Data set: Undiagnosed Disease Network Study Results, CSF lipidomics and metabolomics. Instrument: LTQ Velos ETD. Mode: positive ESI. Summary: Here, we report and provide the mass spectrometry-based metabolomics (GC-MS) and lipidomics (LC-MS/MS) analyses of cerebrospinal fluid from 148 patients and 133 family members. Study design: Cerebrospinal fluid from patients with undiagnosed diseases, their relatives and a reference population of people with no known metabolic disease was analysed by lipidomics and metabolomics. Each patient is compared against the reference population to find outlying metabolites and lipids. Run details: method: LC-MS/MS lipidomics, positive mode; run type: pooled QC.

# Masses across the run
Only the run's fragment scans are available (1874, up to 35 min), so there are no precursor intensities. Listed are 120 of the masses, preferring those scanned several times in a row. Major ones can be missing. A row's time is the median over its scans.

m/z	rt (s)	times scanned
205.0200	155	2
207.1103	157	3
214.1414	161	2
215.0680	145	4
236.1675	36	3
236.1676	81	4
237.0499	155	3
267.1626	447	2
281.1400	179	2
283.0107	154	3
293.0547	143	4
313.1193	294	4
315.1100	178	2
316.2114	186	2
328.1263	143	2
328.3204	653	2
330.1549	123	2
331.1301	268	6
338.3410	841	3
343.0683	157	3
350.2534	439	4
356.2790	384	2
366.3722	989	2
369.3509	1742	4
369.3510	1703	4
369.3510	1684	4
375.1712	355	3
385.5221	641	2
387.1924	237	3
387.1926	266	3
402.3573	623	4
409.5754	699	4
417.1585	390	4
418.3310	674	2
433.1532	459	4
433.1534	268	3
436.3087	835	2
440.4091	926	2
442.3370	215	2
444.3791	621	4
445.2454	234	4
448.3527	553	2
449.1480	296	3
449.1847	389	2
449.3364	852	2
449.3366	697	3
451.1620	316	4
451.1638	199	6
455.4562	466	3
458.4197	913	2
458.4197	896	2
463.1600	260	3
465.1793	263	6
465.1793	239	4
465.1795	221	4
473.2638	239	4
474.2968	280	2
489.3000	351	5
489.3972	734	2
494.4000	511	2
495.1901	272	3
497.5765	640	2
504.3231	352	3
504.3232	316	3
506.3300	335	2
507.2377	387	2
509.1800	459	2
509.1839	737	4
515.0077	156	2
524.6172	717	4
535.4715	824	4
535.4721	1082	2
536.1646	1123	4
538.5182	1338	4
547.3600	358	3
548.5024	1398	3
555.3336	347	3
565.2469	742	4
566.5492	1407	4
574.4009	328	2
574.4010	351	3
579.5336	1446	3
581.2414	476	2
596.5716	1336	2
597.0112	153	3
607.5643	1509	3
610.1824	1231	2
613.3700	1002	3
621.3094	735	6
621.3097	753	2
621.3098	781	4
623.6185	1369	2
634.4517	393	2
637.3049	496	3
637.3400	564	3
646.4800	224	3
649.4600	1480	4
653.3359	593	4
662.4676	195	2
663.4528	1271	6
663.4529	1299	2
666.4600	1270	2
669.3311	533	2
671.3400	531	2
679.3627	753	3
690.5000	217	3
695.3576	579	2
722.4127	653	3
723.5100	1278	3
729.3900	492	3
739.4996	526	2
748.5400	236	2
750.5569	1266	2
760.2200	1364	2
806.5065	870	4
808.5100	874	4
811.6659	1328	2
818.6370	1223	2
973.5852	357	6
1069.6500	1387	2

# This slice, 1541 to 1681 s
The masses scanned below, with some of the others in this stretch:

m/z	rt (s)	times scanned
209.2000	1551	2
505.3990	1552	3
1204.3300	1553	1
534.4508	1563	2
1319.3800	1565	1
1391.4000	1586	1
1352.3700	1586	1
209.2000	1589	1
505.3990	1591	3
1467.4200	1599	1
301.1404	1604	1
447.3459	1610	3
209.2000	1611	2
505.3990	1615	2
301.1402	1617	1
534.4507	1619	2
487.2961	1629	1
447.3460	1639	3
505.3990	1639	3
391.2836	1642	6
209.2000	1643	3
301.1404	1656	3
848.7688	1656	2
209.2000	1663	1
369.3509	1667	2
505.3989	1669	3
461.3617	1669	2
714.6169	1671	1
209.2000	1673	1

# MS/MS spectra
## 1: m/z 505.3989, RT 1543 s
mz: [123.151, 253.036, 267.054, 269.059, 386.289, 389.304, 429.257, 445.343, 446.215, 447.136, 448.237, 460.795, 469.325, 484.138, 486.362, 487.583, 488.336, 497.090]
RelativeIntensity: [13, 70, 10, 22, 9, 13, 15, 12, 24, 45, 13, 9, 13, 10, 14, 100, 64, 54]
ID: Best ion formula, uncertain: C30H53N2O4+. A better scan would help confirm this.

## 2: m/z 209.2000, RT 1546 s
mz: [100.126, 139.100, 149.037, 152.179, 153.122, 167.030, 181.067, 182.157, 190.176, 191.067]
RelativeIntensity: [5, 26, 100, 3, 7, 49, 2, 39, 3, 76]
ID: The ion is C13H25N2+. A better scan would help confirm this. Much of the strong signal is not assigned to this ion.

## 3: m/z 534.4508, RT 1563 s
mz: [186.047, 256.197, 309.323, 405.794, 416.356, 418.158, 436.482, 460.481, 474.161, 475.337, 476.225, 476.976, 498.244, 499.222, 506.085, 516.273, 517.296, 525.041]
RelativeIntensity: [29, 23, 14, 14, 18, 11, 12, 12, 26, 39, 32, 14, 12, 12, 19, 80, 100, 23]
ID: Best ion formula, uncertain: C33H60NO4+. A better scan would help confirm this.

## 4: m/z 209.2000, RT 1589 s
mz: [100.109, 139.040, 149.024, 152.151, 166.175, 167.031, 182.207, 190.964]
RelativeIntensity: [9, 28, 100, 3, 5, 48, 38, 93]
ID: The ion is C13H25N2+. A better scan would help confirm this. Much of the strong signal is not assigned to this ion.

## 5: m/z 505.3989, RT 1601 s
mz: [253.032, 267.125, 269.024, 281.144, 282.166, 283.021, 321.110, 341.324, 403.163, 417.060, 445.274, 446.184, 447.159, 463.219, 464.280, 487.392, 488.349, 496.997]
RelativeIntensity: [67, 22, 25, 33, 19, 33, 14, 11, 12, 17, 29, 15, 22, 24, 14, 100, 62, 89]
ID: Best ion formula, uncertain: C30H53N2O4+.

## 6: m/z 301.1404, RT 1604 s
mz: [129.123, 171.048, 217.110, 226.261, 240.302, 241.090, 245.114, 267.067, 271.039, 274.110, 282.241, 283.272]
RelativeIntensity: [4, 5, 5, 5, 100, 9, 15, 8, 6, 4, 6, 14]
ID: Best ion formula, uncertain: C16H22NaO4+. A better scan would help confirm this.

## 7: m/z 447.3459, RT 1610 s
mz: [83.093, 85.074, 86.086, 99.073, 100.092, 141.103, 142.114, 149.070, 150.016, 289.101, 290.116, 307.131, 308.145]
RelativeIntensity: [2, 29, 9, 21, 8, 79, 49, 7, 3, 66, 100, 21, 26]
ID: Best ion formula, uncertain: C28H47O4+. A better scan would help confirm this. Much of the strong signal is not assigned to this ion.

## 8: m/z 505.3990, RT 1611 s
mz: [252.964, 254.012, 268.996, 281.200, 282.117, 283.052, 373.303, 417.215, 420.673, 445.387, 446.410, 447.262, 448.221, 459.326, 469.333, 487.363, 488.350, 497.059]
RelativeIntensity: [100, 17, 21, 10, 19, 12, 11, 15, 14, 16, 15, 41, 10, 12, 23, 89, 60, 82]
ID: Best ion formula, uncertain: C30H53N2O4+. A better scan would help confirm this. Much of the strong signal is not assigned to this ion.

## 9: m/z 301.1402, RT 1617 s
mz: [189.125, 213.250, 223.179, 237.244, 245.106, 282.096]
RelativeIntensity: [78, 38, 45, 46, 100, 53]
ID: Best ion formula, uncertain: C16H22NaO4+. A better scan would help confirm this.

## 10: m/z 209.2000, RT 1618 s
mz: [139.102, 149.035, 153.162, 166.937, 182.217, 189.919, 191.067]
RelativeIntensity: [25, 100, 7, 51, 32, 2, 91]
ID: Best ion formula, uncertain: C13H25N2+. A better scan would help confirm this. Much of the strong signal is not assigned to this ion.

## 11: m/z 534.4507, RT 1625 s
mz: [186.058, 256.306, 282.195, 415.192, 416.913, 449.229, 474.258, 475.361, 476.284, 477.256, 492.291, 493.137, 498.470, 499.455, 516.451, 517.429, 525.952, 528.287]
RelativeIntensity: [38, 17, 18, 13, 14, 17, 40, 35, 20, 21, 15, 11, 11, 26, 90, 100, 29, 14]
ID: Best ion formula, uncertain: C33H60NO4+.

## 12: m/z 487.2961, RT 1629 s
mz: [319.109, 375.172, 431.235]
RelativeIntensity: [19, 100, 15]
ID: Tentatively CC(C)(C)c1cc2c(c(C(C)(C)C)c1)OP(=O)(O)Oc1c(cc(C(C)(C)C)cc1C(C)(C)C)C2 (C29H43O4P, [M+H]+). Likely class: Organic phosphoric acids and derivatives.
Structure candidates for C29H43O4P [M+H]+, most likely first: CC(C)(C)c1cc2c(c(C(C)(C)C)c1)OP(=O)(O)Oc1c(cc(C(C)(C)C)cc1C(C)(C)C)C2 54%; CC(C)(C)c1ccc2c(C(C)(C)C)c1Cc1c(C(C)(C)C)ccc(c1C(C)(C)C)OP(=O)(O)O2 4%; COP1(=O)Oc2c(cc(C(C)(C)C)cc2C(C)(C)C)-c2cc(C(C)(C)C)cc(C(C)(C)C)c2O1 4%; CC(C)(C)c1cc2c(c(C(C)(C)C)c1)Cc1c(cc(C(C)(C)C)cc1C(C)(C)C)OP(=O)(O)O2 4%; other 34%
Peaks: m/z 431.235 C25H36O4P+ (loss of C4H8); m/z 375.172 C21H28O4P+; m/z 319.109 C17H20O4P+

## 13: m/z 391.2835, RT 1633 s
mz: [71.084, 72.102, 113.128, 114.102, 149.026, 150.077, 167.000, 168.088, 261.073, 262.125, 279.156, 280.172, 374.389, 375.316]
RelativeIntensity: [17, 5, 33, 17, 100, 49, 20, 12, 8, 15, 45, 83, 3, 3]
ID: C24H39O4+; most likely C24H38O4 as [M+H]+. No structure assigned. Much of the strong signal is not assigned to this ion.

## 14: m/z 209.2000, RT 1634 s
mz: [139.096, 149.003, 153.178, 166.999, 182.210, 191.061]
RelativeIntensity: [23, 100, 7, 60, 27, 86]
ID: Best ion formula, uncertain: C13H25N2+. A better scan would help confirm this. Much of the strong signal is not assigned to this ion.

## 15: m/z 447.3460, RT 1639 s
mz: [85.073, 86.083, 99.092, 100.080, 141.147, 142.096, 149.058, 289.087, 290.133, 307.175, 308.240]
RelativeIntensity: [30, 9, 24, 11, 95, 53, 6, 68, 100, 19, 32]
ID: Best ion formula, uncertain: C28H47O4+. A better scan would help confirm this. Much of the strong signal is not assigned to this ion.

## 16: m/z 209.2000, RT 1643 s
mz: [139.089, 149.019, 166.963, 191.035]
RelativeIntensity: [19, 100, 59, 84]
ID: Best ion formula, uncertain: C13H25N2+. A better scan would help confirm this. Much of the strong signal is not assigned to this ion.

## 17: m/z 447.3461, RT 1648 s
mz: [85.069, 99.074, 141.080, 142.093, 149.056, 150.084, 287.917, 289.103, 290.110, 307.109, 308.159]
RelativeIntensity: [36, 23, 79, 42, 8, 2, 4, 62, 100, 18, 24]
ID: Best ion formula, uncertain: C28H47O4+. A better scan would help confirm this. Much of the strong signal is not assigned to this ion.

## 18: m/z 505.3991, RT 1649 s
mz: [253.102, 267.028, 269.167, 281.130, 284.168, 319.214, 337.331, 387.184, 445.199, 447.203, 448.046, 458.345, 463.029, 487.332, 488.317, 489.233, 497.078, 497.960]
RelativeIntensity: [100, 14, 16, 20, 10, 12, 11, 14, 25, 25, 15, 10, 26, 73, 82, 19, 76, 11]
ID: Best ion formula, uncertain: C30H53N2O4+. A better scan would help confirm this.

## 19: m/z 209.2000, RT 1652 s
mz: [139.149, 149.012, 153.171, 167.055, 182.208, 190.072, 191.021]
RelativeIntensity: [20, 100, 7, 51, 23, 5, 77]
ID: Best ion formula, uncertain: C13H25N2+. A better scan would help confirm this. Much of the strong signal is not assigned to this ion.

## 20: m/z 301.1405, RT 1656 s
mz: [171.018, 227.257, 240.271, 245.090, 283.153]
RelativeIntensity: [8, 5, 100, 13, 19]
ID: The ion is C16H22NaO4+. This ion alone may not settle the call.

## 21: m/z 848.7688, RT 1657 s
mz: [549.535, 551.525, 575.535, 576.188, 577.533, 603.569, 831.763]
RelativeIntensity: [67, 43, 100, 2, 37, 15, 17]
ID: The ion is C53H102NO6+. A better scan would help confirm this.

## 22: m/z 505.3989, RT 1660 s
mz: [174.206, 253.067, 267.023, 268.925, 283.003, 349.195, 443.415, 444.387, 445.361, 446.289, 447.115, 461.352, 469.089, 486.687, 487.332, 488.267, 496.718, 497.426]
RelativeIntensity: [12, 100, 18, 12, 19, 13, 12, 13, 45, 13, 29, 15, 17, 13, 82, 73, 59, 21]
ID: Best ion formula, uncertain: C30H53N2O4+. A better scan would help confirm this.

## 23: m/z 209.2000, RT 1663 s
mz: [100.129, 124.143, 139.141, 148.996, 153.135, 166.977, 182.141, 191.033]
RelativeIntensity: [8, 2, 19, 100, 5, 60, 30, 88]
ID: Best ion formula, uncertain: C13H25N2+. A better scan would help confirm this. Much of the strong signal is not assigned to this ion.

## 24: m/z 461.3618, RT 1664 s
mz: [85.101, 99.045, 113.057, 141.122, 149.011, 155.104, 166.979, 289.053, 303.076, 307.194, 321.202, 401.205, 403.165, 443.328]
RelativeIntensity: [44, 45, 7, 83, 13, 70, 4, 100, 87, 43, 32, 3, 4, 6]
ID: Best ion formula, uncertain: C29H49O4+. The call may need more than this one scan. Much of the strong signal is not assigned to this ion.

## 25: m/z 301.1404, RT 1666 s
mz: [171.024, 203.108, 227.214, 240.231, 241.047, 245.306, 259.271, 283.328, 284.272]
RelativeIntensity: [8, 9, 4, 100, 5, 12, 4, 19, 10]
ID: Best ion formula, uncertain: C16H22NaO4+. A better scan would help confirm this.

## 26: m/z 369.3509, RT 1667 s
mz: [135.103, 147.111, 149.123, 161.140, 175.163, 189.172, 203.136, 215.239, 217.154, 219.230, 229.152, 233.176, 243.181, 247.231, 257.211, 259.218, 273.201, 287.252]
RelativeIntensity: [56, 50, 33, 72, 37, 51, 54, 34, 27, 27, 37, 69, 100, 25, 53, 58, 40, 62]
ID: Best ion formula, uncertain: C27H45+. A better scan would help confirm this. Much of the strong signal is not assigned to this ion.

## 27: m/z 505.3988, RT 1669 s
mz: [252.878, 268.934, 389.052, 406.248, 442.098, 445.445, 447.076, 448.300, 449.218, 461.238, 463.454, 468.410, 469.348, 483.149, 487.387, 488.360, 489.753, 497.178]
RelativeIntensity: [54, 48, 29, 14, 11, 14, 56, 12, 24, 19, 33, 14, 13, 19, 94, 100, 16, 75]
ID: Best ion formula, uncertain: C30H53N2O4+. A better scan would help confirm this.

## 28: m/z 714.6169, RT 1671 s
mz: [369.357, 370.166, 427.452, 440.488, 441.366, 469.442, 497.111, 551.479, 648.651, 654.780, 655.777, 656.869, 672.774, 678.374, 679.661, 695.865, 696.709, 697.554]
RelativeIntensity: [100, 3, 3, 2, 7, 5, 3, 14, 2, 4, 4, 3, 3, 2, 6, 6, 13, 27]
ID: Best ion formula, uncertain: C49H80NO2+. A better scan would help confirm this.

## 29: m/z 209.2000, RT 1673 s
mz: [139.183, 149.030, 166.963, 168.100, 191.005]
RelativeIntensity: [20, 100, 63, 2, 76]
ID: Best ion formula, uncertain: C13H25N2+. A better scan would help confirm this. Much of the strong signal is not assigned to this ion.

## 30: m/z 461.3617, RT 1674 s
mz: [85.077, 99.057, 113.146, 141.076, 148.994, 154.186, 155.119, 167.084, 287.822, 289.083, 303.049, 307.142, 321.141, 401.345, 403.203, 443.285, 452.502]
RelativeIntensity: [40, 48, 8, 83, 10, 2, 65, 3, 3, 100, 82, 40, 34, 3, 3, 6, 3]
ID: By mass alone: 155.119 C8H15N2O+, 141.076 C5H9N4O+, 85.077 C4H9N2+.

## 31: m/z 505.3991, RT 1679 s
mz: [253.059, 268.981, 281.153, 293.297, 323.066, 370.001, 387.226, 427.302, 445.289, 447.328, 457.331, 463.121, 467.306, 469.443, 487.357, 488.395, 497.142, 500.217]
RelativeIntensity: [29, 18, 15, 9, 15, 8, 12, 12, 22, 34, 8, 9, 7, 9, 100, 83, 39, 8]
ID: Best ion formula, uncertain: C30H53N2O4+. A better scan would help confirm this.

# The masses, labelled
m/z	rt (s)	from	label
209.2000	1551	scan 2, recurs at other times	probably C13H25N2+ (the spectrum may be mixed) (perhaps background, or a peak's tail)
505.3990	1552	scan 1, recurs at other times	tentatively C30H53N2O4+ (perhaps background, or a peak's tail)
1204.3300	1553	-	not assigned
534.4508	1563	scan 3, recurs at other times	tentatively C33H60NO4+ (perhaps background, or a peak's tail)
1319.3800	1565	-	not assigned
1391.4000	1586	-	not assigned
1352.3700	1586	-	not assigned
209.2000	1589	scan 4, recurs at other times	probably C13H25N2+ (the spectrum may be mixed) (perhaps background, or a peak's tail)
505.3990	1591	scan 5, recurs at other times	tentatively C30H53N2O4+ (perhaps background, or a peak's tail)
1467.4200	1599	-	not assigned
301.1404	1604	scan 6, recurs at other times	tentatively C16H22NaO4+ (perhaps background, or a peak's tail)
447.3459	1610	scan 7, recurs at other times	tentatively C28H47O4+ (the spectrum may be mixed) (perhaps background, or a peak's tail)
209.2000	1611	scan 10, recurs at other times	tentatively C13H25N2+ (the spectrum may be mixed) (perhaps background, or a peak's tail)
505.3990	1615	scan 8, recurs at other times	tentatively C30H53N2O4+ (the spectrum may be mixed) (perhaps background, or a peak's tail)
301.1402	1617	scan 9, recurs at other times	tentatively C16H22NaO4+ (perhaps background, or a peak's tail)
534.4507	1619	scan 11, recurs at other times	tentatively C33H60NO4+ (perhaps background, or a peak's tail)
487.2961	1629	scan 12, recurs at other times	tentatively CC(C)(C)c1cc2c(c(C(C)(C)C)c1)OP(=O)(O)Oc1c(cc(C(C)(C)C)cc1C(C)(C)C)C2, C29H43O4P [M+H]+, usually a lab contaminant (perhaps background, or a peak's tail)
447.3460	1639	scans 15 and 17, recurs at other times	tentatively C28H47O4+ (the spectrum may be mixed) (perhaps background, or a peak's tail)
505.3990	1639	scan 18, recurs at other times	tentatively C30H53N2O4+ (perhaps background, or a peak's tail)
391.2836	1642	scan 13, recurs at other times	probably C24H38O4 [M+H]+ (the spectrum may be mixed) (perhaps background, or a peak's tail)
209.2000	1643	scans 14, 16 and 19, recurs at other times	tentatively C13H25N2+ (the spectrum may be mixed) (perhaps background, or a peak's tail)
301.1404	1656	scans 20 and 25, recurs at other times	probably C16H22NaO4+ (perhaps background, or a peak's tail)
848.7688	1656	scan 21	probably C53H102NO6+
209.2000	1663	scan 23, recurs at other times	tentatively C13H25N2+ (the spectrum may be mixed) (perhaps background, or a peak's tail)
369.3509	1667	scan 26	tentatively C27H45+ (the spectrum may be mixed)
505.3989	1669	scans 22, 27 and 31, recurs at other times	tentatively C30H53N2O4+ (perhaps background, or a peak's tail)
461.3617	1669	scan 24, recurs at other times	tentatively C29H49O4+ (the spectrum may be mixed) (perhaps background, or a peak's tail)
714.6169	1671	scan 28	tentatively C49H80NO2+
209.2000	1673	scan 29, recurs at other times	tentatively C13H25N2+ (the spectrum may be mixed) (perhaps background, or a peak's tail)